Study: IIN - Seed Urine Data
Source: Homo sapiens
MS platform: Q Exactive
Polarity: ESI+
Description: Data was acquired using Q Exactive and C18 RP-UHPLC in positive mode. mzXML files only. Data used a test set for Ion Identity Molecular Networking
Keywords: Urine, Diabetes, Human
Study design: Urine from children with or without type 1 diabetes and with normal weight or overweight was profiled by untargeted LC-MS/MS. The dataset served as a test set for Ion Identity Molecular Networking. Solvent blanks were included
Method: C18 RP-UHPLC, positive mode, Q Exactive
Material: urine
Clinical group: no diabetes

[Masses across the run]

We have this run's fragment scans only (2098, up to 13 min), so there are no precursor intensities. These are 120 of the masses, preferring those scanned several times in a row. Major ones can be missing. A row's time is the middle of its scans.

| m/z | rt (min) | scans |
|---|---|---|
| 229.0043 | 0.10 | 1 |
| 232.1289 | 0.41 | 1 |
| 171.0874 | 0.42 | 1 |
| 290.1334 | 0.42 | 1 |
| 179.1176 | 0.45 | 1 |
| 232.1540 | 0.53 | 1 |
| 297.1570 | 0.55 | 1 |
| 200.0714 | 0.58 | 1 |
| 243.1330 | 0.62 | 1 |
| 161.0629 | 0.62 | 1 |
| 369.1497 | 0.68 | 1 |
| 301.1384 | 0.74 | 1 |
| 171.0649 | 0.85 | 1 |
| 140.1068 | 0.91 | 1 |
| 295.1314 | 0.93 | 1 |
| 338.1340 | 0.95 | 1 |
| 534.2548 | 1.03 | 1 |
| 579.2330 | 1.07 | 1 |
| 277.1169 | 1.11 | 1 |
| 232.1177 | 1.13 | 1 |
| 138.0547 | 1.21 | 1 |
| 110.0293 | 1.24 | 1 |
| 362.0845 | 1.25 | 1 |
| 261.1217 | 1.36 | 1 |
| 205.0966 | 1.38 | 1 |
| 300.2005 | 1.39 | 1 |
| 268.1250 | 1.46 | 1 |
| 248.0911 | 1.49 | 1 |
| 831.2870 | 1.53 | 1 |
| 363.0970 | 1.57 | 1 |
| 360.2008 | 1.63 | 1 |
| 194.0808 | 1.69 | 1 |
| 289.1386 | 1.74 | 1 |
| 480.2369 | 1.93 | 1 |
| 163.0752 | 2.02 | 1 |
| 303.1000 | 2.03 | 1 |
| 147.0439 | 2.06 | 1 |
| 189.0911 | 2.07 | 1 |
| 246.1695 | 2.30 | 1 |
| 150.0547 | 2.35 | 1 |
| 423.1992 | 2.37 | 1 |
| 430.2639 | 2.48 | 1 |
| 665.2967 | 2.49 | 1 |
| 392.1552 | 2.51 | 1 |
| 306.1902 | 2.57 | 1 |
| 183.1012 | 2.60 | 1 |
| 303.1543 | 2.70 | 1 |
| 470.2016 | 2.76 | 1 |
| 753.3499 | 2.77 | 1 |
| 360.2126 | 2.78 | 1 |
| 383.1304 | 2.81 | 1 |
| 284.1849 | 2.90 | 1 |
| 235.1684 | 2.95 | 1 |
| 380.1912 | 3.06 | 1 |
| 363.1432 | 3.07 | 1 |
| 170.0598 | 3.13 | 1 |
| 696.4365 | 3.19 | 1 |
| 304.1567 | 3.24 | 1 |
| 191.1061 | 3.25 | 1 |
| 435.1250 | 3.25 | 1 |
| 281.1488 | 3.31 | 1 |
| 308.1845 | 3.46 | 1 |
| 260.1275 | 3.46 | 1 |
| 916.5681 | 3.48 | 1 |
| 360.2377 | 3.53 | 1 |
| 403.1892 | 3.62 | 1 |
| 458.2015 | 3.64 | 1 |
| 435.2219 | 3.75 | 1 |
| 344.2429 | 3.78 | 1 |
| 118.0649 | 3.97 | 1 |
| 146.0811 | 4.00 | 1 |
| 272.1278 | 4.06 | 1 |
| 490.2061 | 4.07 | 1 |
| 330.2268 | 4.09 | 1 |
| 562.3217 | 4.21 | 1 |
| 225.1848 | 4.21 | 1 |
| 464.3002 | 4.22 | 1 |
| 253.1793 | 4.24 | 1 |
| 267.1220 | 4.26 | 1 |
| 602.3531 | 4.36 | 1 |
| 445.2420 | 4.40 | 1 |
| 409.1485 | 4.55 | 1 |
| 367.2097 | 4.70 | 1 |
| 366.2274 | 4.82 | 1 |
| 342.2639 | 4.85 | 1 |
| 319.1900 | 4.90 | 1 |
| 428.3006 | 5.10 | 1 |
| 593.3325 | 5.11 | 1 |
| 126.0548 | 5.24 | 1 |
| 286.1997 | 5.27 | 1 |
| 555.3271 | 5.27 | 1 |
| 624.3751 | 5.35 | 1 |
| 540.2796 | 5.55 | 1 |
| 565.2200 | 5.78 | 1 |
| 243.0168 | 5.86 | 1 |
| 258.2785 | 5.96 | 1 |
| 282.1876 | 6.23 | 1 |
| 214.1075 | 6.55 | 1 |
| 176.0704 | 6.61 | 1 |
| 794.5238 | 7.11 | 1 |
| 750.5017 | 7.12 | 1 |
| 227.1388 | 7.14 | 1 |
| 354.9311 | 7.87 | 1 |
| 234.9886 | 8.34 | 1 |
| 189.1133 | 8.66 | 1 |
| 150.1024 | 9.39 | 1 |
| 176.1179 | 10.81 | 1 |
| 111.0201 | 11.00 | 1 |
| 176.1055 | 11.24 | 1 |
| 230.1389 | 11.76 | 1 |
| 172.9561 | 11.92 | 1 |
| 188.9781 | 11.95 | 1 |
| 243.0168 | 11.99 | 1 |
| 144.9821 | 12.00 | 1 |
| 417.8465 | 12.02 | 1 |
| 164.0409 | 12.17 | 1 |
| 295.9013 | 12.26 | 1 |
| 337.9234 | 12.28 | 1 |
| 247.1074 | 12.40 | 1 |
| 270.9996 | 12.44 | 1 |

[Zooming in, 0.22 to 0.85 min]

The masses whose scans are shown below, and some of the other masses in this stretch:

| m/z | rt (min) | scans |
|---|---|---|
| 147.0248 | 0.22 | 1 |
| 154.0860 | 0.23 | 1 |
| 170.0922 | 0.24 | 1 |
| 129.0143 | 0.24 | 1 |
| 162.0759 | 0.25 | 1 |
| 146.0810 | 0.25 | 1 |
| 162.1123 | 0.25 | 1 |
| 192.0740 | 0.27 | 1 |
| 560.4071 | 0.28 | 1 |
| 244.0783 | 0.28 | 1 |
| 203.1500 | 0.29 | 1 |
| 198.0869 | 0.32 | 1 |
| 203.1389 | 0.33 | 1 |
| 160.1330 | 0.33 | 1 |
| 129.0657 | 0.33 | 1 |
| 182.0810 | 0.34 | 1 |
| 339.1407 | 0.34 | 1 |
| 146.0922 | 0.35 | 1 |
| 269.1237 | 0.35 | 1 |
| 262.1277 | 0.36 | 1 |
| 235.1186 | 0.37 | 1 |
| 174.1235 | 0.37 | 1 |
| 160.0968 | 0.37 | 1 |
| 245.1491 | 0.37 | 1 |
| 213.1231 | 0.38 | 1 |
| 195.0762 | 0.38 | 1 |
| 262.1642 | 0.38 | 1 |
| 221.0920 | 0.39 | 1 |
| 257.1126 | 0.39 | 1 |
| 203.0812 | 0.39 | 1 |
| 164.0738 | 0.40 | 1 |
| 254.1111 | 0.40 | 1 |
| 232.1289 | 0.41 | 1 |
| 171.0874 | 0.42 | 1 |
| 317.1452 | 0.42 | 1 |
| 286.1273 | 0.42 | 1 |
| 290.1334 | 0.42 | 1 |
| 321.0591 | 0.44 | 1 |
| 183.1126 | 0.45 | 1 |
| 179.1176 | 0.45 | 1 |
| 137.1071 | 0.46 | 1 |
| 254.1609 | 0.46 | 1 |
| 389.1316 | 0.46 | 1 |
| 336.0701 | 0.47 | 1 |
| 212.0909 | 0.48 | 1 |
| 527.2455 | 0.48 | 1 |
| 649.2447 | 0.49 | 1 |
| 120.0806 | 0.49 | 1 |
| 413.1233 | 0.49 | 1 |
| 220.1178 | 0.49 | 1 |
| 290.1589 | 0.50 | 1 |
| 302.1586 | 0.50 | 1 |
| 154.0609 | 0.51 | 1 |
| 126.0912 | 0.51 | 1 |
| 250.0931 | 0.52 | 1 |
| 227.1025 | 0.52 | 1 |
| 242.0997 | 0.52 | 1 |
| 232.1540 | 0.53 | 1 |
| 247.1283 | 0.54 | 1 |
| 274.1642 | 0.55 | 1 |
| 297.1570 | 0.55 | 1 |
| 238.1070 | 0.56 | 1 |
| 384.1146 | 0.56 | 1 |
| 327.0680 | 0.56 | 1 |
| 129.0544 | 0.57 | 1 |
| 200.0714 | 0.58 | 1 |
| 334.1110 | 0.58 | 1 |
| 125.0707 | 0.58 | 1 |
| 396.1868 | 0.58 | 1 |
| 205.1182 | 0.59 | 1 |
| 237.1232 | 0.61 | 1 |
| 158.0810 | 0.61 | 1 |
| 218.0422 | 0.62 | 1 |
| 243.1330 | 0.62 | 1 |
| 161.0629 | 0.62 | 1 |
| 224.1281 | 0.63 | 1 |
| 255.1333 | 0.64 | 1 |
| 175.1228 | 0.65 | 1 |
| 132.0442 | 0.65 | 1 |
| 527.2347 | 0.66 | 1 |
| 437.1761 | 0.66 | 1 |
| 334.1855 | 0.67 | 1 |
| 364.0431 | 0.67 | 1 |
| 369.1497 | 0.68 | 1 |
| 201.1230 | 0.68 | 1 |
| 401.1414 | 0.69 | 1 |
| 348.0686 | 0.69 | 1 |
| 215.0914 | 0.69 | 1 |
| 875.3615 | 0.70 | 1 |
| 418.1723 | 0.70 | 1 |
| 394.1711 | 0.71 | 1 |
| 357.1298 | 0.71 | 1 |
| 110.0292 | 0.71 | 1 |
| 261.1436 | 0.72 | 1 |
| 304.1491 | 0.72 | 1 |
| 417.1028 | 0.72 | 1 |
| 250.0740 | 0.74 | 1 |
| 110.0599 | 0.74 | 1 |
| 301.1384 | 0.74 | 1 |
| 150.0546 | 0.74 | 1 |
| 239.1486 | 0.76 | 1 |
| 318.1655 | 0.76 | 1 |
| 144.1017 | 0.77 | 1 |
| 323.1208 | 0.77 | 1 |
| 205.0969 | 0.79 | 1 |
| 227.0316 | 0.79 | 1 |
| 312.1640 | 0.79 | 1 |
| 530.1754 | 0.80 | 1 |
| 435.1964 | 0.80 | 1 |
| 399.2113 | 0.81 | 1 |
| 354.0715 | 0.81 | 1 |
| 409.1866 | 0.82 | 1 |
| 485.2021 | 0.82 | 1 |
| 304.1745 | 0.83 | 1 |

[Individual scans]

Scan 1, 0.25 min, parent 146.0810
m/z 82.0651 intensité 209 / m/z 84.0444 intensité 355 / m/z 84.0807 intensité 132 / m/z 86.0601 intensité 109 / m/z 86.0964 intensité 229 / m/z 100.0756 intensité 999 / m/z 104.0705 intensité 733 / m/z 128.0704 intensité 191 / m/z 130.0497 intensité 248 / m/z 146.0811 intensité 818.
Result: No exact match. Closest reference: 4-hydroxyproline, O=C(O)C1CC(O)CN1 ([M+H]+ 132.0655), shifted by +14.0157 (+CH2). Likely C6H11NO3, observed as [M+H]+. The formula is firmer than the structure.
Peak formulas, by exact mass:
- 82.0651: C5H8N+ (loss of CH2O2 + H2O)
- 86.0601: C4H8NO+ (loss of C2H4O2)
- 100.0756: C5H10NO+ (loss of CH2O2)
- 104.0705: C4H10NO2+ (loss of C2H2O)
- 128.0704: C6H10NO2+ (loss of H2O)
- 146.0811: precursor

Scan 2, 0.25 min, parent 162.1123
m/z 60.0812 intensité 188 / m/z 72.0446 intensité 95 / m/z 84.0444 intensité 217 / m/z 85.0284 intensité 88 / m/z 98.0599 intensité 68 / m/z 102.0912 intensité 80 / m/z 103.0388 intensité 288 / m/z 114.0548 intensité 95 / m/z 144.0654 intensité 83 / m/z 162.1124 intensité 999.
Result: Composition C7H16NO3+; not identified further. This scan alone may not settle the call. Estimated probability 0.98.
Peak formulas, by exact mass:
- 60.0812: C3H10N+
- 72.0446: C3H6NO+ (loss of C4H10O2)
- 84.0444: C4H6NO+
- 85.0284: C4H5O2+
- 98.0599: C5H8NO+
- 102.0912: C5H12NO+ (loss of C2H4O2)
- 103.0388: C4H7O3+ (loss of C3H9N)
- 114.0548: C5H8NO2+
- 162.1124: precursor

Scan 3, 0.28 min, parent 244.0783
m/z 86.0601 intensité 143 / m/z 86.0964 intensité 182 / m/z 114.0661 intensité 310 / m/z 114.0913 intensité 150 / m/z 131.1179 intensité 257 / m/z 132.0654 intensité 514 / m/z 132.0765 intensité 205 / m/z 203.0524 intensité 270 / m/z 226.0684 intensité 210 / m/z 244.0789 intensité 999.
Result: C8H15NNaO6+; most likely C8H15NO6 as [M+Na]+. No structure assigned. Estimated probability 0.90.
Peak formulas, by exact mass:
- 86.0601: C4H8NO+
- 86.0964: C5H12N+
- 114.0913: C6H12NO+
- 132.0654: C5H10NO3+
- 203.0524: C6H12NaO6+ (loss of C2H3N)
- 226.0684: C8H13NNaO5+ (loss of H2O)
- 244.0789: precursor
Ranked candidates for C8H15NO6 [M+Na]+:
- 6% N-acetylglucosamine, CC(=O)NC1C(O)OC(CO)C(O)C1O
- 5% N-Acetyl-D-Mannosamine, CC(=O)NC(C=O)C(O)C(O)C(O)CO
- 89% none of these

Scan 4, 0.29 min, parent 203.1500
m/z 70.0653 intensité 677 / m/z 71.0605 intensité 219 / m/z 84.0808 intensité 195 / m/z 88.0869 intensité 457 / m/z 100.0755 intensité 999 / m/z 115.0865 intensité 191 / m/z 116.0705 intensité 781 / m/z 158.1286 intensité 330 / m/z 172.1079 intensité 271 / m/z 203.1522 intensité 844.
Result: Best formula C8H18N4O2 as [M+H]+; not identified further.
Peak formulas, by exact mass:
- 70.0653: C4H8N+
- 71.0605: C3H7N2+
- 84.0808: C5H10N+
- 88.0869: C3H10N3+
- 100.0755: C5H10NO+
- 115.0865: C5H11N2O+ (loss of C3H8N2O)
- 116.0705: C5H10NO2+ (loss of C3H9N3)
- 158.1286: C7H16N3O+ (loss of CH3NO)
- 172.1079: C7H14N3O2+ (loss of CH5N)
- 203.1522: precursor

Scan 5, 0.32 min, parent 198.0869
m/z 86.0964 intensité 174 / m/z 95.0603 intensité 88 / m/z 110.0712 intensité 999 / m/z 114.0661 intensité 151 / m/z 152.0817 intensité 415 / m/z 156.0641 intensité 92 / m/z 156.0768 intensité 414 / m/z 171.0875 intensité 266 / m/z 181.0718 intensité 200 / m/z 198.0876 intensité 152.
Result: [M+H]+, C8H11N3O3, OC(=O)C(Cc1c[nH]cn1)NC(C)=O, N-Acetylhistidine [level 2]. Class: Carboxylic acids and derivatives.
Peak formulas, by exact mass:
- 86.0964: C5H12N+
- 95.0603: C5H7N2+
- 110.0712: C5H8N3+ histidine immonium
- 114.0661: C4H8N3O+ (loss of C4H4O2)
- 152.0817: C7H10N3O+ (loss of CH2O2)
- 156.0768: C6H10N3O2+ (loss of C2H2O)
- 198.0876: precursor

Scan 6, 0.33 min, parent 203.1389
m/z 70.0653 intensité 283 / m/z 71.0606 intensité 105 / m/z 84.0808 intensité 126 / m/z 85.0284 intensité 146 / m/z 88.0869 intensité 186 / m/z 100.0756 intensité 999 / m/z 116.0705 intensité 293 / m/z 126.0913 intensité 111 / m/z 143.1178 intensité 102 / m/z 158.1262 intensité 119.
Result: Composition C9H19N2O3+; not identified further. Estimated probability 1.00.
Peak formulas, by exact mass:
- 70.0653: C4H8N+
- 71.0606: C3H7N2+
- 84.0808: C5H10N+
- 85.0284: C4H5O2+
- 100.0756: C5H10NO+
- 116.0705: C5H10NO2+ (loss of C4H9NO)
- 126.0913: C7H12NO+ (loss of C2H7NO2)
- 143.1178: C7H15N2O+ (loss of C2H4O2)

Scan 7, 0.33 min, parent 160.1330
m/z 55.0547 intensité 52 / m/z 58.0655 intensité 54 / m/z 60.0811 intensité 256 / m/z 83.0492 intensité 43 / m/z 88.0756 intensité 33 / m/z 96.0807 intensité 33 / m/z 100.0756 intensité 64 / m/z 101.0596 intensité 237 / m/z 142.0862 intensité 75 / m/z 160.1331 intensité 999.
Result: Composition C8H18NO2+; not identified further. Estimated probability 1.00.
Peak formulas, by exact mass:
- 55.0547: C4H7+
- 58.0655: C3H8N+
- 60.0811: C3H10N+
- 83.0492: C5H7O+
- 88.0756: C4H10NO+ (loss of C4H8O)
- 96.0807: C6H10N+
- 100.0756: C5H10NO+ (loss of C3H8O)
- 101.0596: C5H9O2+ (loss of C3H9N)
- 160.1331: precursor

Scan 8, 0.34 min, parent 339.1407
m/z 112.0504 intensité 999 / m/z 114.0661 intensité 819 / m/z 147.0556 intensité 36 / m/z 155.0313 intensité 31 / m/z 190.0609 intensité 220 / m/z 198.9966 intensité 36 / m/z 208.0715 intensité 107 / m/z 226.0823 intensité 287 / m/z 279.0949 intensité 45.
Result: Small ions: 114.0661 C4H8N3O+, 112.0504 C4H6N3O+. Ranked ion formulas (unconfirmed): C13H19N6O5+ 0.25.

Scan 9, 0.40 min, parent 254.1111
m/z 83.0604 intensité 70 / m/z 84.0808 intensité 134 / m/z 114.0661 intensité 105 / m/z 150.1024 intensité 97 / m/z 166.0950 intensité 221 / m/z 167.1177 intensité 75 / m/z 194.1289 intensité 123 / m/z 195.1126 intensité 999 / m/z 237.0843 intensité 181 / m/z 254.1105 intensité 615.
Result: Composition C9H17N3NaO4+; not identified further.

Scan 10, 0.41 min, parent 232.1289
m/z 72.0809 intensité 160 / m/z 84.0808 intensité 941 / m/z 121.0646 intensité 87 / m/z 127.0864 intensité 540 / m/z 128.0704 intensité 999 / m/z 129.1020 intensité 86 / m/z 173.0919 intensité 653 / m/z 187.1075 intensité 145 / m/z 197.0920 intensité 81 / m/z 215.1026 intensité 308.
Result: Tentatively N-acetylhomocitrulline, CC(=O)NC(CCCCNC(N)=O)C(=O)O (C9H17N3O4, [M+H]+). Estimated probability 0.58. Likely class: Carboxylic acids and derivatives.
Peak formulas, by exact mass:
- 72.0809: C4H10N+
- 84.0808: C5H10N+
- 121.0646: C8H9O+
- 127.0864: C6H11N2O+
- 128.0704: C6H10NO2+
- 129.1020: C6H13N2O+
- 173.0919: C7H13N2O3+ (loss of C2H5NO)
- 187.1075: C8H15N2O3+ (loss of CH3NO)
- 197.0920: C9H13N2O3+ (loss of H2O + NH3)
- 215.1026: C9H15N2O4+ (loss of NH3)
Ranked candidates for C9H17N3O4 [M+H]+:
- 58% N-acetylhomocitrulline, CC(=O)NC(CCCCNC(N)=O)C(=O)O
- 4% 6-acetamido-2-(carbamoylamino)hexanoic acid, CC(=O)NCCCCC(NC(N)=O)C(=O)O
- 38% none of these

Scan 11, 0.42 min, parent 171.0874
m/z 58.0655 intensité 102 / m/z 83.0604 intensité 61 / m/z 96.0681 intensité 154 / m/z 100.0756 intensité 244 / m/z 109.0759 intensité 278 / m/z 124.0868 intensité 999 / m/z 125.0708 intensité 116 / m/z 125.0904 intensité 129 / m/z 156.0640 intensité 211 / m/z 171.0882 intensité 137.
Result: Composition C6H11N4O2+; not identified further.

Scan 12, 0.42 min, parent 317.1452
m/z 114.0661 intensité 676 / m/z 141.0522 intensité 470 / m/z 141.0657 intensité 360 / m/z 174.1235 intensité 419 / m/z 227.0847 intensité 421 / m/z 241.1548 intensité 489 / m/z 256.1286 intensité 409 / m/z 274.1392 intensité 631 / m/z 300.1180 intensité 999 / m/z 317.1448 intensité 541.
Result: Tentative composition C12H21N4O6+. Estimated probability 0.63.
Peak formulas, by exact mass:
- 114.0661: C4H8N3O+
- 141.0522: C5H7N3O2+•
- 141.0657: C6H9N2O2+
- 174.1235: C7H16N3O2+
- 256.1286: C11H18N3O4+ (loss of CH3NO2)
- 274.1392: C11H20N3O5+ (loss of HNCO)
- 300.1180: C12H18N3O6+ (loss of NH3)
- 317.1448: precursor

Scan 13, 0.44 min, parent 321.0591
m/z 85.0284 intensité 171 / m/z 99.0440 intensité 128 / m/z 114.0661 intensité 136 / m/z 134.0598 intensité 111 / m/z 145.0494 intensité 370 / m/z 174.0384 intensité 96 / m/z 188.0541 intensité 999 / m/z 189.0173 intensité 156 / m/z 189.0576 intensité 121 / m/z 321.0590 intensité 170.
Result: Mass differences fit C5H8O4 to 189.0173. Small ions: 114.0661 C4H8N3O+, 99.0440 C5H7O2+, 85.0284 C4H5O2+. Ranked ion formulas (unconfirmed): C9H14N4O7P+ 0.39.

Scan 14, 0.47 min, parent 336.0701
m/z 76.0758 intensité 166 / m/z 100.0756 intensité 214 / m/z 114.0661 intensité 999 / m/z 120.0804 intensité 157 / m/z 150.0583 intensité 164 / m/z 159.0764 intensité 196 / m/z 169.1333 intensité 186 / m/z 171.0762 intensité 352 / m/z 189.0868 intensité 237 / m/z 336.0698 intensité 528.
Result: Small ions: 171.0762 C7H11N2O3+, 159.0764 C6H11N2O3+, 120.0804 C8H10N+, 114.0661 C4H8N3O+, 100.0756 C5H10NO+, 76.0758 C3H10NO+. Often a marker: 120.0804 (phenylalanine immonium); isomers are possible. Ranked ion formulas (unconfirmed): C9H15N5O7P+ 0.24.

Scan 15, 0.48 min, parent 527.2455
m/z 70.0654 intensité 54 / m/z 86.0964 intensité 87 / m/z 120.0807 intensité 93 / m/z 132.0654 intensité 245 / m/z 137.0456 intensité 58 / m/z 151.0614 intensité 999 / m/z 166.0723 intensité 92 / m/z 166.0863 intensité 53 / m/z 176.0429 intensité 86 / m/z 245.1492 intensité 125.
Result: Small ions: 166.0723 C6H8N5O+, 151.0614 C6H7N4O+, 137.0456 C5H5N4O+, 132.0654 C5H10NO3+, 120.0807 C8H10N+, 86.0964 C5H12N+, 70.0654 C4H8N+.

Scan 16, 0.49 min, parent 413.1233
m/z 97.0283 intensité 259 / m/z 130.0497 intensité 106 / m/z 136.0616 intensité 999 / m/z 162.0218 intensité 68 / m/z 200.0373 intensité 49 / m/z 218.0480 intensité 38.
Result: C15H21N6O6S+; most likely C15H20N6O6S as [M+H]+. No structure assigned. Estimated probability 0.99. Likely class: 5'-deoxyribonucleosides.
Peak formulas, by exact mass:
- 97.0283: C5H5O2+
- 130.0497: C5H8NO3+
- 136.0616: C5H6N5+
- 162.0218: C5H8NO3S+
- 200.0373: C8H10NO3S+
Ranked candidates for C15H20N6O6S [M+H]+:
- 22% CC(=O)NC(CSCC1OC(n2cnc3c(N)ncnc32)C(O)C1O)C(=O)O (in silico)
- 78% none of these

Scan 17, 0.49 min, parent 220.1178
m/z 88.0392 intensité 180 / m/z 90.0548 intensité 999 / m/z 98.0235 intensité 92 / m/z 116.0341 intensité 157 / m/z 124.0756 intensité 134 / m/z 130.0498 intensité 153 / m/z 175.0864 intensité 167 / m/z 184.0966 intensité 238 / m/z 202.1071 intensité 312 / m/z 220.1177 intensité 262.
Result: [M+H]+, C9H17NO5, CC(C)(CO)C(O)C(=O)NCCC(=O)O, pantothenic acid [level 2]. (Organic oxygen compounds > Organooxygen compounds).
Peak formulas, by exact mass:
- 90.0548: C3H8NO2+
- 98.0235: C4H4NO2+
- 116.0341: C4H6NO3+ (piece *C(=O)NCCC(=O)O)
- 124.0756: C7H10NO+
- 184.0966: C9H14NO3+ (loss of 2 H2O)
- 202.1071: C9H16NO4+ (loss of H2O)
- 220.1177: precursor

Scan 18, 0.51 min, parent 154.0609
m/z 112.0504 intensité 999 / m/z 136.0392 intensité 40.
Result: C6H8N3O2+; most likely C6H7N3O2 as [M+H]+. No structure assigned. Estimated probability 0.96.
Peak formulas, by exact mass:
- 112.0504: C4H6N3O+ (loss of C2H2O)
Ranked candidates for C6H7N3O2 [M+H]+:
- 48% N-(2-oxo-1H-pyrimidin-6-yl)acetamide, CC(=O)Nc1ccnc(=O)[nH]1
- 52% none of these

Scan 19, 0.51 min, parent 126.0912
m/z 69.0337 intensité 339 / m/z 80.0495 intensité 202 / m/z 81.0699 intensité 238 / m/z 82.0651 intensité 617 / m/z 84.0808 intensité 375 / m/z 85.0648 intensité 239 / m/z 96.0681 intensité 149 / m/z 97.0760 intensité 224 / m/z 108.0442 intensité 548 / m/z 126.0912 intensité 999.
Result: Composition C7H12NO+; not identified further. Estimated probability 0.97.
Peak formulas, by exact mass:
- 69.0337: C4H5O+ (loss of C3H7N)
- 80.0495: C5H6N+ (loss of C2H6O)
- 81.0699: C6H9+ (loss of CH3NO)
- 82.0651: C5H8N+ (loss of C2H4O)
- 84.0808: C5H10N+ (loss of C2H2O)
- 85.0648: C5H9O+ (loss of C2H3N)
- 126.0912: precursor

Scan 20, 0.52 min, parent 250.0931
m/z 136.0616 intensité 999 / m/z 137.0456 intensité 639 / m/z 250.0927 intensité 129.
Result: C10H12N5O3+; most likely C10H11N5O3 as [M+H]+. No structure assigned. Estimated probability 0.87.
Peak formulas, by exact mass:
- 136.0616: C5H6N5+
- 137.0456: C5H5N4O+
- 250.0927: precursor
Ranked candidates for C10H11N5O3 [M+H]+:
- 11% Nc1ncnc2c1ncn2C1OC(CO)C2OC21
- 7% Nc1ncnc2c1ncn2C1C=C(O)C(CO)O1 (in silico)
- 6% Nc1ncnc2c1ncn2C1OC(CO)=CC1O
- 3% 2-(6-aminopurin-9-yl)-5-methylideneoxolane-3,4-diol, C=C1OC(n2cnc3c(N)ncnc32)C(O)C1O
- 73% none of these

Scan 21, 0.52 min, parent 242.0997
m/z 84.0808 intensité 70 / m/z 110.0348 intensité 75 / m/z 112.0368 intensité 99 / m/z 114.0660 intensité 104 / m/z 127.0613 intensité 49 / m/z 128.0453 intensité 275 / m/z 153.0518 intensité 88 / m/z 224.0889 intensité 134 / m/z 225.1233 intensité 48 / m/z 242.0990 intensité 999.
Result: Elutes with scan 17, and together they fit one molecule, C9H17NO5, as [M+H]+ there and [M+Na]+ here. The ion is then C9H17NNaO5+.
Peak formulas, by exact mass:
- 84.0808: C5H10N+
- 112.0368: C3H7NNaO2+
- 153.0518: C6H10NaO3+ (loss of C3H7NO2)
- 224.0889: C9H15NNaO4+ (loss of H2O)
- 242.0990: precursor
Ranked candidates for C9H17NO5 [M+Na]+:
- 23% pantothenic acid, CC(C)(CO)C(O)C(=O)NCCC(=O)O
- 77% none of these

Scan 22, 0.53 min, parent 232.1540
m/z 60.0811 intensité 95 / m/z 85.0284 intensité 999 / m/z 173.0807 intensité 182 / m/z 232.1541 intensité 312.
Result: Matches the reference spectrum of CAR 4:0: C11H21NO4, ion [M+H]+. Class: acylcarnitine.
Peak formulas, by exact mass:
- 60.0811: C3H10N+
- 85.0284: C4H5O2+
- 173.0807: C8H13O4+ (loss of C3H9N)
- 232.1541: precursor

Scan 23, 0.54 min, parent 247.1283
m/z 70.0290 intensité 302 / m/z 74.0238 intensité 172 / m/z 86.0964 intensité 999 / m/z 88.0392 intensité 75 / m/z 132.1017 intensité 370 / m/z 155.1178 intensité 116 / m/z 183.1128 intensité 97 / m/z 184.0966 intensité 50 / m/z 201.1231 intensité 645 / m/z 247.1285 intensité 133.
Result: C10H19N2O5+; most likely C10H18N2O5 as [M+H]+. No structure assigned. Estimated probability 0.98.
Peak formulas, by exact mass:
- 70.0290: C3H4NO+
- 74.0238: C2H4NO2+
- 86.0964: C5H12N+
- 88.0392: C3H6NO2+
- 132.1017: C6H14NO2+
- 155.1178: C8H15N2O+ (loss of C2H4O4)
- 183.1128: C9H15N2O2+ (loss of CH2O2 + H2O)
- 184.0966: C9H14NO3+ (loss of CH5NO2)
- 201.1231: C9H17N2O3+ (loss of CH2O2)
- 247.1285: precursor
Ranked candidates for C10H18N2O5 [M+H]+:
- 43% beta-Aspartylleucine, CC(C)CC(NC(=O)CC(N)C(=O)O)C(=O)O
- 3% Asp-Ile, CCC(C)C(NC(=O)C(N)CC(=O)O)C(=O)O
- 54% none of these

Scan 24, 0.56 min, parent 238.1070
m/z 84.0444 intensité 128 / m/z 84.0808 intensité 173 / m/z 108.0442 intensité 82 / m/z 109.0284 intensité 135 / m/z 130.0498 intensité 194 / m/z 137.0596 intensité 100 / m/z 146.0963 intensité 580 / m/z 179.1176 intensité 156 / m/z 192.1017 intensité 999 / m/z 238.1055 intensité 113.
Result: C12H16NO4+; most likely C12H15NO4 as [M+H]+. No structure assigned. Estimated probability 0.97. Likely class: Carboxylic acids and derivatives.
Peak formulas, by exact mass:
- 84.0444: C4H6NO+
- 84.0808: C5H10N+
- 108.0442: C6H6NO+
- 109.0284: C6H5O2+
- 130.0498: C5H8NO3+
- 137.0596: C8H9O2+
- 146.0963: C10H12N+ (loss of C2H4O4)
- 192.1017: C11H14NO2+ (loss of CH2O2)
- 238.1055: precursor

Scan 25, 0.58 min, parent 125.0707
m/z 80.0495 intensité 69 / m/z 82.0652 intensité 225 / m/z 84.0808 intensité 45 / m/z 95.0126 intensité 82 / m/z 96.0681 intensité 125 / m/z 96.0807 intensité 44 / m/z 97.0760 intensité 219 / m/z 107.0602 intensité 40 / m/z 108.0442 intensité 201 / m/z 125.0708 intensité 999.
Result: C6H9N2O+; most likely C6H8N2O as [M+H]+. No structure assigned. Estimated probability 0.83.
Peak formulas, by exact mass:
- 80.0495: C5H6N+ (loss of CH3NO)
- 82.0652: C5H8N+ (loss of HNCO)
- 97.0760: C5H9N2+ (loss of CO)
- 107.0602: C6H7N2+ (loss of H2O)
- 108.0442: C6H6NO+ (loss of NH3)
- 125.0708: precursor

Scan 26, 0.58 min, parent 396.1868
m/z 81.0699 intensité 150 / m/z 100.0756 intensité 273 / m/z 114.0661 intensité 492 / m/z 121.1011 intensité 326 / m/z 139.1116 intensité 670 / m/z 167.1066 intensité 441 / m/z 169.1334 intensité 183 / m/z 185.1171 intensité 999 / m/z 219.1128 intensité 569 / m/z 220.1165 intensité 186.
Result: Composition C16H30NO10+; not identified further. Estimated probability 0.93.
Peak formulas, by exact mass:
- 81.0699: C6H9+
- 121.1011: C9H13+
- 139.1116: C9H15O+
- 167.1066: C10H15O2+
- 185.1171: C10H17O3+

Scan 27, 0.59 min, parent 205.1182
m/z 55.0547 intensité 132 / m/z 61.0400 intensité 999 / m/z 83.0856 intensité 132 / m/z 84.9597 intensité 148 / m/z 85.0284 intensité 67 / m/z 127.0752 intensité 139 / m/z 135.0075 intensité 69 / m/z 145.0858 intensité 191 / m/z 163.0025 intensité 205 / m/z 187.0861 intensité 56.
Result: C8H17N2O4+; most likely C8H16N2O4 as [M+H]+. No structure assigned. Estimated probability 0.78.
Peak formulas, by exact mass:
- 55.0547: C4H7+
- 83.0856: C6H11+
- 85.0284: C4H5O2+
- 127.0752: C7H11O2+ (loss of CH6N2O2)
- 145.0858: C7H13O3+ (loss of CH4N2O)

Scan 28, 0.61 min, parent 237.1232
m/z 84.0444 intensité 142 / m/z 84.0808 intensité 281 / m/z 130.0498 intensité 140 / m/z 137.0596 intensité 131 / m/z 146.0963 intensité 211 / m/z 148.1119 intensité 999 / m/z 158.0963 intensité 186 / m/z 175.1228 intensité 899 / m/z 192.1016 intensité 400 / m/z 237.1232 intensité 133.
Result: Composition C12H17N2O3+; not identified further. Estimated probability 1.00.
Peak formulas, by exact mass:
- 84.0444: C4H6NO+
- 84.0808: C5H10N+
- 130.0498: C5H8NO3+
- 137.0596: C8H9O2+
- 146.0963: C10H12N+ (loss of C2H5NO3)
- 148.1119: C10H14N+ (loss of C2H3NO3)
- 158.0963: C11H12N+ (loss of CH5NO3)
- 175.1228: C11H15N2+ (loss of CH2O3)
- 192.1016: C11H14NO2+ (loss of CH3NO)
- 237.1232: precursor
Ranked candidates for C12H18N2O4 [M+H-H2O]+:
- 25% pyrraline, NC(CCCCn1c(C=O)ccc1CO)C(=O)O
- 75% none of these

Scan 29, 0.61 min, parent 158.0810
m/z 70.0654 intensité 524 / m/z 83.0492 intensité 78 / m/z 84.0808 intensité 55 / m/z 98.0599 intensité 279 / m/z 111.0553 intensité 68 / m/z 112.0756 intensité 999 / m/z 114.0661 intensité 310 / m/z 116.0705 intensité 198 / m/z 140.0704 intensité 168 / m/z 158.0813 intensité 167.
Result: Composition C7H12NO3+; not identified further. Estimated probability 1.00.
Peak formulas, by exact mass:
- 70.0654: C4H8N+ (loss of C3H4O3)
- 83.0492: C5H7O+ (loss of C2H5NO2)
- 84.0808: C5H10N+ (loss of C2H2O3)
- 98.0599: C5H8NO+ (loss of C2H4O2)
- 112.0756: C6H10NO+ (loss of CH2O2)
- 116.0705: C5H10NO2+ (loss of C2H2O)
- 140.0704: C7H10NO2+ (loss of H2O)
- 158.0813: precursor

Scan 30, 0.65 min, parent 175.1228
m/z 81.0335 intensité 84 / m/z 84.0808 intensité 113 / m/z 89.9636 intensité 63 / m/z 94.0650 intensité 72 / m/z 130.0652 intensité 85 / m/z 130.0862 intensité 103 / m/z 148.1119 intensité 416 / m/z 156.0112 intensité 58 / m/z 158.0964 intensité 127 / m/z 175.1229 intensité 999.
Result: Composition C11H15N2+; not identified further. May be an in-source fragment. Estimated probability 1.00.
Peak formulas, by exact mass:
- 84.0808: C5H10N+ (loss of C6H5N)
- 94.0650: C6H8N+ (loss of C5H7N)
- 130.0652: C9H8N+ (loss of C2H7N)
- 148.1119: C10H14N+ (loss of HCN)
- 158.0964: C11H12N+ (loss of NH3)
- 175.1229: precursor

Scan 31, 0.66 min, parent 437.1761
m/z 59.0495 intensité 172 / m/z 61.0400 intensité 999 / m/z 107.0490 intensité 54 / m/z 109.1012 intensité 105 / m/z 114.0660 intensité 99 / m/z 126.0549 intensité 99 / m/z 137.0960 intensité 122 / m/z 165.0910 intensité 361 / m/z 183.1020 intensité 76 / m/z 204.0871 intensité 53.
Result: Tentative composition C17H29N2O11+. Estimated probability 0.51.
Peak formulas, by exact mass:
- 59.0495: C3H7O+
- 107.0490: C7H7O+
- 109.1012: C8H13+
- 126.0549: C6H8NO2+
- 137.0960: C9H13O+
- 165.0910: C10H13O2+
- 183.1020: C10H15O3+
- 204.0871: C8H14NO5+

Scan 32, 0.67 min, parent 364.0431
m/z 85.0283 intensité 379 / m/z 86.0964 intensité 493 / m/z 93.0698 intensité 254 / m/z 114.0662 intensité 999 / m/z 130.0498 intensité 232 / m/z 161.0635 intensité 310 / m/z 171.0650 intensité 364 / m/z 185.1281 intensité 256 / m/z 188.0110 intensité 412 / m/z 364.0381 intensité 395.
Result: Mass differences fit C6H8O6 to 188.0110. Small ions: 130.0498 C5H8NO3+, 114.0662 C4H8N3O+, 93.0698 C7H9+, 86.0964 C5H12N+, 85.0283 C4H5O2+. Often a marker: 86.0964 (leucine or isoleucine immonium); isomers are possible.

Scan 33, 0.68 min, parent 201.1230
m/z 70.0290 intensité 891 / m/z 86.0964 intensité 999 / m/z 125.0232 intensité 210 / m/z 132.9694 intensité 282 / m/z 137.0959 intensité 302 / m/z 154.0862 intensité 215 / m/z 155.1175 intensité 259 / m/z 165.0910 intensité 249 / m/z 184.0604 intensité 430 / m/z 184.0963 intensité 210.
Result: Tentative composition C9H17N2O3+. Estimated probability 0.78.
Peak formulas, by exact mass:
- 70.0290: C3H4NO+
- 86.0964: C5H12N+
- 154.0862: C8H12NO2+ (loss of CH5NO)
- 155.1175: C8H15N2O+ (loss of CH2O2)
- 184.0963: C9H14NO3+ (loss of NH3)

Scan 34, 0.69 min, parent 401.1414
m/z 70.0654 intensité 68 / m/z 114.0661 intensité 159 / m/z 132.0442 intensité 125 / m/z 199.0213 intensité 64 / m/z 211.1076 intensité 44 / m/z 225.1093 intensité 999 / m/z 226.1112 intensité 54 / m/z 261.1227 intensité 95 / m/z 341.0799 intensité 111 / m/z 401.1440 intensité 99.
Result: C16H26NaO10+; most likely C16H26O10 as [M+Na]+. No structure assigned. This scan alone may not settle the call. Estimated probability 0.91.
Peak formulas, by exact mass:
- 199.0213: C6H8NaO6+
- 225.1093: C10H18NaO4+
- 401.1440: precursor

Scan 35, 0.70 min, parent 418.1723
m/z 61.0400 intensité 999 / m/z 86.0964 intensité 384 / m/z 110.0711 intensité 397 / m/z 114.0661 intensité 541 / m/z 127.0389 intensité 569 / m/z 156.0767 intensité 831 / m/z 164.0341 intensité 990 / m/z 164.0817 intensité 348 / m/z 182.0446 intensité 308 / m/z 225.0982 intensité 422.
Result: C19H24N5O6+; most likely C19H23N5O6 as [M+H]+. No structure assigned. Estimated probability 0.98. Likely class: Polypeptides.
Peak formulas, by exact mass:
- 86.0964: C5H12N+
- 110.0711: C5H8N3+
- 114.0661: C4H8N3O+
- 127.0389: C6H7O3+
- 156.0767: C6H10N3O2+
- 164.0341: C8H6NO3+
- 164.0817: C8H10N3O+
- 182.0446: C8H8NO4+
- 225.0982: C9H13N4O3+
Ranked candidates for C19H23N5O6 [M+H]+:
- 43% NC(CC(=O)O)C(=O)NC(Cc1cnc[nH]1)C(=O)NC(Cc1ccccc1)C(=O)O
- 3% NC(CC(=O)O)C(=O)NC(Cc1ccccc1)C(=O)NC(Cc1cnc[nH]1)C(=O)O
- 54% none of these

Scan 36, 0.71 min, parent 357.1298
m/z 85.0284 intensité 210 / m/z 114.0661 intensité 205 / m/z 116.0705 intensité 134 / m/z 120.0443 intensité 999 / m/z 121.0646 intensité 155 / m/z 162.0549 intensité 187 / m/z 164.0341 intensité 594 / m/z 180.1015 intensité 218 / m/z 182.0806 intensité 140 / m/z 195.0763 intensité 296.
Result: C15H21N2O8+; most likely C15H20N2O8 as [M+H]+. No structure assigned. Estimated probability 0.89. Likely class: Carboxylic acids and derivatives.
Peak formulas, by exact mass:
- 85.0284: C4H5O2+
- 116.0705: C5H10NO2+
- 120.0443: C7H6NO+
- 121.0646: C8H9O+
- 162.0549: C9H8NO2+
- 164.0341: C8H6NO3+
- 180.1015: C10H14NO2+
- 182.0806: C9H12NO3+
- 195.0763: C9H11N2O3+
Ranked candidates for C15H20N2O8 [M+H]+:
- 13% O=C(O)CNC(=O)c1ccccc1NC1OC(CO)C(O)C(O)C1O (in silico)
- 3% O=C(O)CNC(=O)c1ccc(NC2OC(CO)C(O)C(O)C2O)cc1 (in silico)
- 84% none of these

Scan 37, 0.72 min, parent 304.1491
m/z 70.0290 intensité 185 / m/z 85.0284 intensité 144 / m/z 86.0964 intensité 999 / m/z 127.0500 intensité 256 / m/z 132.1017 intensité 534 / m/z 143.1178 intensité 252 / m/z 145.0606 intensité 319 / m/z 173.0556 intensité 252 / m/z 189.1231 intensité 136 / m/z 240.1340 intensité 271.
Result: C12H22N3O6+; most likely C12H21N3O6 as [M+H]+. No structure assigned. Estimated probability 0.98. Likely class: Polypeptides.
Peak formulas, by exact mass:
- 70.0290: C3H4NO+
- 85.0284: C4H5O2+
- 86.0964: C5H12N+
- 127.0500: C5H7N2O2+
- 132.1017: C6H14NO2+
- 143.1178: C7H15N2O+
- 145.0606: C5H9N2O3+
- 173.0556: C6H9N2O4+
- 189.1231: C8H17N2O3+
- 240.1340: C11H18N3O3+ (loss of CH2O2 + H2O)
Ranked candidates for C12H21N3O6 [M+H]+:
- 16% Asp-Gly-Leu, CC(C)CC(NC(=O)CNC(=O)C(N)CC(=O)O)C(=O)O
- 9% Asp-Gly-Ile, CCC(C)C(NC(=O)CNC(=O)C(N)CC(=O)O)C(=O)O
- 75% none of these

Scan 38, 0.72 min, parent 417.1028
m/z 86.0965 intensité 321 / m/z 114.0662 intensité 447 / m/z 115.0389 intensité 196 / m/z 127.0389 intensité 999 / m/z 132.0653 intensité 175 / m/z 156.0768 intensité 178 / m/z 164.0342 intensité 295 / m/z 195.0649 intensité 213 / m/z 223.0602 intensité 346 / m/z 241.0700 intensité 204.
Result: Mass differences fit C6H8O6 to 241.0700. Small ions: 156.0768 C6H10N3O2+, 132.0653 C5H10NO3+, 127.0389 C6H7O3+, 115.0389 C5H7O3+, 114.0662 C4H8N3O+, 86.0965 C5H12N+. Often a marker: 86.0965 (leucine or isoleucine immonium); isomers are possible.

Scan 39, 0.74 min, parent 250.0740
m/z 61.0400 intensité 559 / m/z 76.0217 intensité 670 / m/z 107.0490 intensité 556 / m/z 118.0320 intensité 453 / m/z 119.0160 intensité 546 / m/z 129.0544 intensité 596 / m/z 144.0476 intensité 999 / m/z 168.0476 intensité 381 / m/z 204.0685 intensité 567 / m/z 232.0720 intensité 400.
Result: C9H16NO5S+; most likely C9H15NO5S as [M+H]+. No structure assigned. Estimated probability 0.76. Likely class: Carboxylic acids and derivatives.
Peak formulas, by exact mass:
- 76.0217: C2H6NS+
- 107.0490: C7H7O+
- 118.0320: C4H8NOS+
- 119.0160: C4H7O2S+
- 129.0544: C6H9O3+
- 144.0476: C6H10NOS+
- 168.0476: C8H10NOS+
- 204.0685: C8H14NO3S+ (loss of CH2O2)

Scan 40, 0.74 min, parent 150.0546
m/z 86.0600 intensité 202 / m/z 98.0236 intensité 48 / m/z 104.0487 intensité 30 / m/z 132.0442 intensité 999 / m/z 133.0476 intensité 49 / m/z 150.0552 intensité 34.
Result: Composition C8H8NO2+; not identified further. Estimated probability 1.00.
Peak formulas, by exact mass:
- 98.0236: C4H4NO2+ (loss of C4H4)
- 132.0442: C8H6NO+ (loss of H2O)
- 150.0552: precursor

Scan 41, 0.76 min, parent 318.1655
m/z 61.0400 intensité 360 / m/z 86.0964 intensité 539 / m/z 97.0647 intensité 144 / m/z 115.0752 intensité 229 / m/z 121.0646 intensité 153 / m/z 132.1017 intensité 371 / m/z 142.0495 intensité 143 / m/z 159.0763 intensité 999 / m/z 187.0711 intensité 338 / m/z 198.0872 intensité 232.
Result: C13H24N3O6+; most likely C13H23N3O6 as [M+H]+. No structure assigned. Estimated probability 0.94.
Peak formulas, by exact mass:
- 86.0964: C5H12N+
- 97.0647: C6H9O+
- 115.0752: C6H11O2+
- 121.0646: C8H9O+
- 132.1017: C6H14NO2+
- 142.0495: C6H8NO3+
- 159.0763: C6H11N2O3+
- 187.0711: C7H11N2O4+
- 198.0872: C8H12N3O3+

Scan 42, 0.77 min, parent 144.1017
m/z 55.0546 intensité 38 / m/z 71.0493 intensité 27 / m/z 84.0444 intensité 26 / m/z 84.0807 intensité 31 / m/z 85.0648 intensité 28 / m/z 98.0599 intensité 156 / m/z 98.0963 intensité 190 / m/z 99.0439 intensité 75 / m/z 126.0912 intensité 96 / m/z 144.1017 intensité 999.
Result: Composition C7H14NO2+; not identified further. Estimated probability 1.00.
Peak formulas, by exact mass:
- 55.0546: C4H7+ (loss of C3H7NO2)
- 71.0493: C4H7O+ (loss of C3H7NO)
- 84.0444: C4H6NO+ (loss of C3H8O)
- 84.0807: C5H10N+ (loss of C2H4O2)
- 85.0648: C5H9O+ (loss of C2H5NO)
- 98.0599: C5H8NO+ (loss of C2H6O)
- 98.0963: C6H12N+ (loss of CH2O2)
- 99.0439: C5H7O2+ (loss of C2H7N)
- 126.0912: C7H12NO+ (loss of H2O)
- 144.1017: precursor

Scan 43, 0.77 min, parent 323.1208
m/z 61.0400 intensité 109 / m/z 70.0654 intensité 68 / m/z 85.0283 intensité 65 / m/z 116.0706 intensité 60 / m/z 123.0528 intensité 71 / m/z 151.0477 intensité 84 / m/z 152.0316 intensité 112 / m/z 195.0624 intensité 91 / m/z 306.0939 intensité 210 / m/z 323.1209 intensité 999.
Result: C13H20N2NaO6+; most likely C13H20N2O6 as [M+Na]+. No structure assigned. Estimated probability 0.93. Likely class: Carboxylic acids and derivatives.
Peak formulas, by exact mass:
- 70.0654: C4H8N+
- 85.0283: C4H5O2+
- 116.0706: C5H10NO2+
- 123.0528: C4H8N2NaO+
- 151.0477: C5H8N2NaO2+
- 152.0316: C5H7NNaO3+
- 195.0624: C8H12NaO4+
- 306.0939: C13H17NNaO6+ (loss of NH3)
- 323.1209: precursor

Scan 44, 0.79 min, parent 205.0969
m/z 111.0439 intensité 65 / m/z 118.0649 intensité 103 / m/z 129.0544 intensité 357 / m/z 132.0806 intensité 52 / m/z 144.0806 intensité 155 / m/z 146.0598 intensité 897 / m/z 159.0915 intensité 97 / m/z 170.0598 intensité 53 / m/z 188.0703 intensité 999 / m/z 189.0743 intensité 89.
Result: Level 2: Tryptophan | C11H12N2O2 | [M+H]+ | C(=O)(O)C(N)Cc1c[nH]c2ccccc12 Ambiguous: O=C(O)CNCc1c[nH]c2ccccc12 fits too. (Organoheterocyclic compounds > Indoles and derivatives).
Peak formulas, by exact mass:
- 118.0649: C8H8N+ (loss of C3H5NO2)
- 132.0806: C9H10N+ (loss of C2H3NO2)
- 144.0806: C10H10N+ (loss of CH3NO2)
- 146.0598: C9H8NO+ (loss of C2H5NO)
- 159.0915: C10H11N2+ (loss of CH2O2)
- 170.0598: C11H8NO+ (loss of H2O + NH3)
- 188.0703: C11H10NO2+ (loss of NH3)

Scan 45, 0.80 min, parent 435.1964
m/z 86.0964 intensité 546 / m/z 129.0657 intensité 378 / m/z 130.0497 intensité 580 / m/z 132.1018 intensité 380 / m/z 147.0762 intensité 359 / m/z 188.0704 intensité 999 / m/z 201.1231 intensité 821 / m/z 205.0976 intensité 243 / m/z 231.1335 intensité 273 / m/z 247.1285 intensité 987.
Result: Small ions: 147.0762 C5H11N2O3+, 132.1018 C6H14NO2+, 130.0497 C5H8NO3+, 129.0657 C5H9N2O2+, 86.0964 C5H12N+. Often a marker: 86.0964 (leucine or isoleucine immonium); isomers are possible.

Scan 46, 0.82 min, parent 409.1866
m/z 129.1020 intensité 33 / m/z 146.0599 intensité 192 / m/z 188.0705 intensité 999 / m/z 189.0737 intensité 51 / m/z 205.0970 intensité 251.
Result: Elutes with scan 44, and the two masses fit one molecule, C11H12N2O2, as [M+H]+ there and [2M+H]+ here. The ion is then C22H25N4O4+.
Peak formulas, by exact mass:
- 146.0599: C9H8NO+
- 188.0705: C11H10NO2+
- 205.0970: C11H13N2O2+

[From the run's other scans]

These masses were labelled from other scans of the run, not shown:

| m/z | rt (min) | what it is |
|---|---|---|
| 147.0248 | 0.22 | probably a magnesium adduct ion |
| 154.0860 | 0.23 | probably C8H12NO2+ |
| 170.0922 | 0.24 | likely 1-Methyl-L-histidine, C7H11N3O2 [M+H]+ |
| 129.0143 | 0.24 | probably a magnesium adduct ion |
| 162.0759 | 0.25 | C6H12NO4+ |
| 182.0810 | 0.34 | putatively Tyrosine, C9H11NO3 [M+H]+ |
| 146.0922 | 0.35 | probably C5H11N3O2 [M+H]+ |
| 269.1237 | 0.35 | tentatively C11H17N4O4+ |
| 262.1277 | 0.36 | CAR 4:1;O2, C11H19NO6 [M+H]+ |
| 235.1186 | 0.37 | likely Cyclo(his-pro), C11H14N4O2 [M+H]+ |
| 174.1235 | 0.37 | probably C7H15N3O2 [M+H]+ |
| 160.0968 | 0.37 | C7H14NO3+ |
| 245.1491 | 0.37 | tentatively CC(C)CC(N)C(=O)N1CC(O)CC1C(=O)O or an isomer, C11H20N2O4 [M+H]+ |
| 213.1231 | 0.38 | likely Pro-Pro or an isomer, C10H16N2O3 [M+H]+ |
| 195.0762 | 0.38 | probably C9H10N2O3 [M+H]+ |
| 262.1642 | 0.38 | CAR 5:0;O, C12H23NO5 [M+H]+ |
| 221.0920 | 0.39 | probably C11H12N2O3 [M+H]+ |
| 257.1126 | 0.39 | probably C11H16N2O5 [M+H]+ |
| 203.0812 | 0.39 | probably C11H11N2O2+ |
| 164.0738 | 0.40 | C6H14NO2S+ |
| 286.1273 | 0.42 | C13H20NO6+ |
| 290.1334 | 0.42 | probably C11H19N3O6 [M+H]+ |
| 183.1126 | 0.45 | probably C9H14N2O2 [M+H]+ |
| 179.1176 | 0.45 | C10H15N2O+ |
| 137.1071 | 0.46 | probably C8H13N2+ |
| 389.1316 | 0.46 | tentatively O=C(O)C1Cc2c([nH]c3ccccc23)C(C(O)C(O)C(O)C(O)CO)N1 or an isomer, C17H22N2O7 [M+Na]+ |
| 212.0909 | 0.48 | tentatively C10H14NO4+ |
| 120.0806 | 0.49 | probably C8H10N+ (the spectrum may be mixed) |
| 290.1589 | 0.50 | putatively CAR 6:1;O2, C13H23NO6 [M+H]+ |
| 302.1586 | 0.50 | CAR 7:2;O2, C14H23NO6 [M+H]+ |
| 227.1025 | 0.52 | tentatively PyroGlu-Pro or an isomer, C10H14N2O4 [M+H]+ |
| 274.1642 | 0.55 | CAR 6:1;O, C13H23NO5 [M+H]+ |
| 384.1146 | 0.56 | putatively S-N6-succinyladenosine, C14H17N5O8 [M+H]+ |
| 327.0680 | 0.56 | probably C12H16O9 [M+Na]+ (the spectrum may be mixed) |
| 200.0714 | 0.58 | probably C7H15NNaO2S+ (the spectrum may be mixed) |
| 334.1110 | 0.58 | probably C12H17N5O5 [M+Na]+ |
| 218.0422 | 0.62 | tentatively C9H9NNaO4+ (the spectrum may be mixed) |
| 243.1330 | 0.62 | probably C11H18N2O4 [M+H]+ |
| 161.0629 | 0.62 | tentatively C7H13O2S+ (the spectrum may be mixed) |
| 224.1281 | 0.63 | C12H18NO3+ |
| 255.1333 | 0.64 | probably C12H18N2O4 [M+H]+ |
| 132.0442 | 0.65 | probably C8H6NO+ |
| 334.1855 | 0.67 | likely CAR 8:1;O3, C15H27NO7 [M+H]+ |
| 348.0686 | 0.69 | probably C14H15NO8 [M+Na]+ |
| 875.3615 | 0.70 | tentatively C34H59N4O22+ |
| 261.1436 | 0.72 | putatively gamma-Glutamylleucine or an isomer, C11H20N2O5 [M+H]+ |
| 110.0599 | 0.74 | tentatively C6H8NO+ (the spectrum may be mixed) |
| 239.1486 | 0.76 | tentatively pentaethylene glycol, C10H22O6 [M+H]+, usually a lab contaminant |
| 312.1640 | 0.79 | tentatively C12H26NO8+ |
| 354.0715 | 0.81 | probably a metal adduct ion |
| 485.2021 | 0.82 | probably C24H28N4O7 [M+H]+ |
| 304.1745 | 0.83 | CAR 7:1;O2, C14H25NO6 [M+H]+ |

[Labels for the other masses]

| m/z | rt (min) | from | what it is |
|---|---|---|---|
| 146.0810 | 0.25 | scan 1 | probably C6H11NO3 [M+H]+ |
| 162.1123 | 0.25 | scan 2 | probably C7H16NO3+ |
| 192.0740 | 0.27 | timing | probably [M+Na]+ of the molecule that gives 170.0922 (likely 1-Methyl-L-histidine) |
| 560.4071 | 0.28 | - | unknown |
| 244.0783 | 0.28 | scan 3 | probably C8H15NO6 [M+Na]+ |
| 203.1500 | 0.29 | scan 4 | probably C8H18N4O2 [M+H]+ |
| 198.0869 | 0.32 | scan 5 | putatively N-Acetylhistidine, C8H11N3O3 [M+H]+ |
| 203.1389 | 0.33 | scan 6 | C9H19N2O3+ |
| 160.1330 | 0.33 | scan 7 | C8H18NO2+ |
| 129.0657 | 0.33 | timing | probably [M+H-NH3]+ of the molecule that gives 146.0922 (C5H11N3O2) |
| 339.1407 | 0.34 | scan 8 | unknown |
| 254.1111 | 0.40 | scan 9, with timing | probably [M+Na]+ of the molecule that gives 232.1289 (tentatively N-acetylhomocitrulline) |
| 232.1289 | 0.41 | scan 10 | tentatively N-acetylhomocitrulline, C9H17N3O4 [M+H]+ |
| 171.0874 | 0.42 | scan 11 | probably C6H11N4O2+ |
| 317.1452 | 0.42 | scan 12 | tentatively C12H21N4O6+ |
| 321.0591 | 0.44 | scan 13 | unknown |
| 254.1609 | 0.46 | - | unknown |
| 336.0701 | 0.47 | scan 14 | unknown |
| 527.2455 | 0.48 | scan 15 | unknown |
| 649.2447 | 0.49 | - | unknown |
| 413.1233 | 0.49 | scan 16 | probably C15H20N6O6S [M+H]+ |
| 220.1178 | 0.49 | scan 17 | putatively pantothenic acid, C9H17NO5 [M+H]+ |
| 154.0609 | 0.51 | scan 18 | probably C6H7N3O2 [M+H]+ |
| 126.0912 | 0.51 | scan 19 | C7H12NO+ |
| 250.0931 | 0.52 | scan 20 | probably C10H11N5O3 [M+H]+ |
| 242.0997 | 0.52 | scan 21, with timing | probably [M+Na]+ of the molecule that gives 220.1178 (putatively pantothenic acid) |
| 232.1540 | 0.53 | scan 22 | putatively CAR 4:0, C11H21NO4 [M+H]+ |
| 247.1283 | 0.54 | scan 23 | probably C10H18N2O5 [M+H]+ |
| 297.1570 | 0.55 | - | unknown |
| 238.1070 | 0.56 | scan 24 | probably C12H15NO4 [M+H]+ |
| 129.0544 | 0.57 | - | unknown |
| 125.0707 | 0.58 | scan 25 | probably C6H8N2O [M+H]+ |
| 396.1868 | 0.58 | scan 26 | C16H30NO10+ |
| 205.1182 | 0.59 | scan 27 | probably C8H16N2O4 [M+H]+ |
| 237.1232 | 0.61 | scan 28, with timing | probably [M+H-H2O]+ of the molecule that gives 255.1333 (C12H18N2O4) |
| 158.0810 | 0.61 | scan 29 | C7H12NO3+ |
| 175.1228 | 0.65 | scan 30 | C11H15N2+ |
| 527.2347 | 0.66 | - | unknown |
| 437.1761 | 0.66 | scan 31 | tentatively C17H29N2O11+ |
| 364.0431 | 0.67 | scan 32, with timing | probably [M+K]+ of the molecule that gives 348.0686 (C14H15NO8) |
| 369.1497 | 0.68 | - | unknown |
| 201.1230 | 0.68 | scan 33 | tentatively C9H17N2O3+ |
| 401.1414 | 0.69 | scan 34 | probably C16H26O10 [M+Na]+ |
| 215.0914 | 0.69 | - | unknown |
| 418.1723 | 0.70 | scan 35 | probably C19H23N5O6 [M+H]+ |
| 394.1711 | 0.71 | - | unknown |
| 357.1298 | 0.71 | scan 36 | probably C15H20N2O8 [M+H]+ |
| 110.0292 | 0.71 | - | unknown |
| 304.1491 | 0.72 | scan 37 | probably C12H21N3O6 [M+H]+ |
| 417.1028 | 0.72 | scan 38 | unknown |
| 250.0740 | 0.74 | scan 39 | probably C9H15NO5S [M+H]+ |
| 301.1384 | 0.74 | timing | probably [M+H]+ of the molecule that gives 323.1208 (C13H20N2O6) |
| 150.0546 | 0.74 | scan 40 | C8H8NO2+ |
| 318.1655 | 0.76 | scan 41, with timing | probably [M+NH4]+ of the molecule that gives 323.1208 (C13H20N2O6) |
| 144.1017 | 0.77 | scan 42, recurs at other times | C7H14NO2+ (perhaps background, or a peak's tail) |
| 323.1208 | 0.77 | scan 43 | probably C13H20N2O6 [M+Na]+ |
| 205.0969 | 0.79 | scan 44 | putatively Tryptophan or an isomer, C11H12N2O2 [M+H]+ |
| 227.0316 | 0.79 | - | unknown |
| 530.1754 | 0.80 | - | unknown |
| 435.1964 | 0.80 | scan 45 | unknown |
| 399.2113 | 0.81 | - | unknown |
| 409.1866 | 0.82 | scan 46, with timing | probably [2M+H]+ of the molecule that gives 205.0969 (putatively Tryptophan or an isomer) |

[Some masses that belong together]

- At 0.24 min, 2 masses probably come from one molecule, likely 1-Methyl-L-histidine (C7H11N3O2): 170.0922 [M+H]+ and 192.0740 [M+Na]+.
- At 0.35 min, 2 masses probably come from one molecule, C5H11N3O2: 146.0922 [M+H]+ and 129.0657 [M+H-NH3]+.
- At 0.41 min, 2 masses probably come from one molecule, tentatively N-acetylhomocitrulline (C9H17N3O4): 232.1289 [M+H]+ and 254.1111 [M+Na]+.
- At 0.49 min, 2 masses probably come from one molecule, putatively pantothenic acid (C9H17NO5): 220.1178 [M+H]+ and 242.0997 [M+Na]+.
- At 0.64 min, 2 masses probably come from one molecule, C12H18N2O4: 255.1333 [M+H]+ and 237.1232 [M+H-H2O]+.
- At 0.69 min, 2 masses probably come from one molecule, C14H15NO8: 348.0686 [M+Na]+ and 364.0431 [M+K]+.
- At 0.77 min, 3 masses probably come from one molecule, C13H20N2O6: 323.1208 [M+Na]+, 301.1384 [M+H]+ and 318.1655 [M+NH4]+.
- At 0.79 min, 2 masses probably come from one molecule, putatively Tryptophan or an isomer (C11H12N2O2): 205.0969 [M+H]+ and 409.1866 [2M+H]+.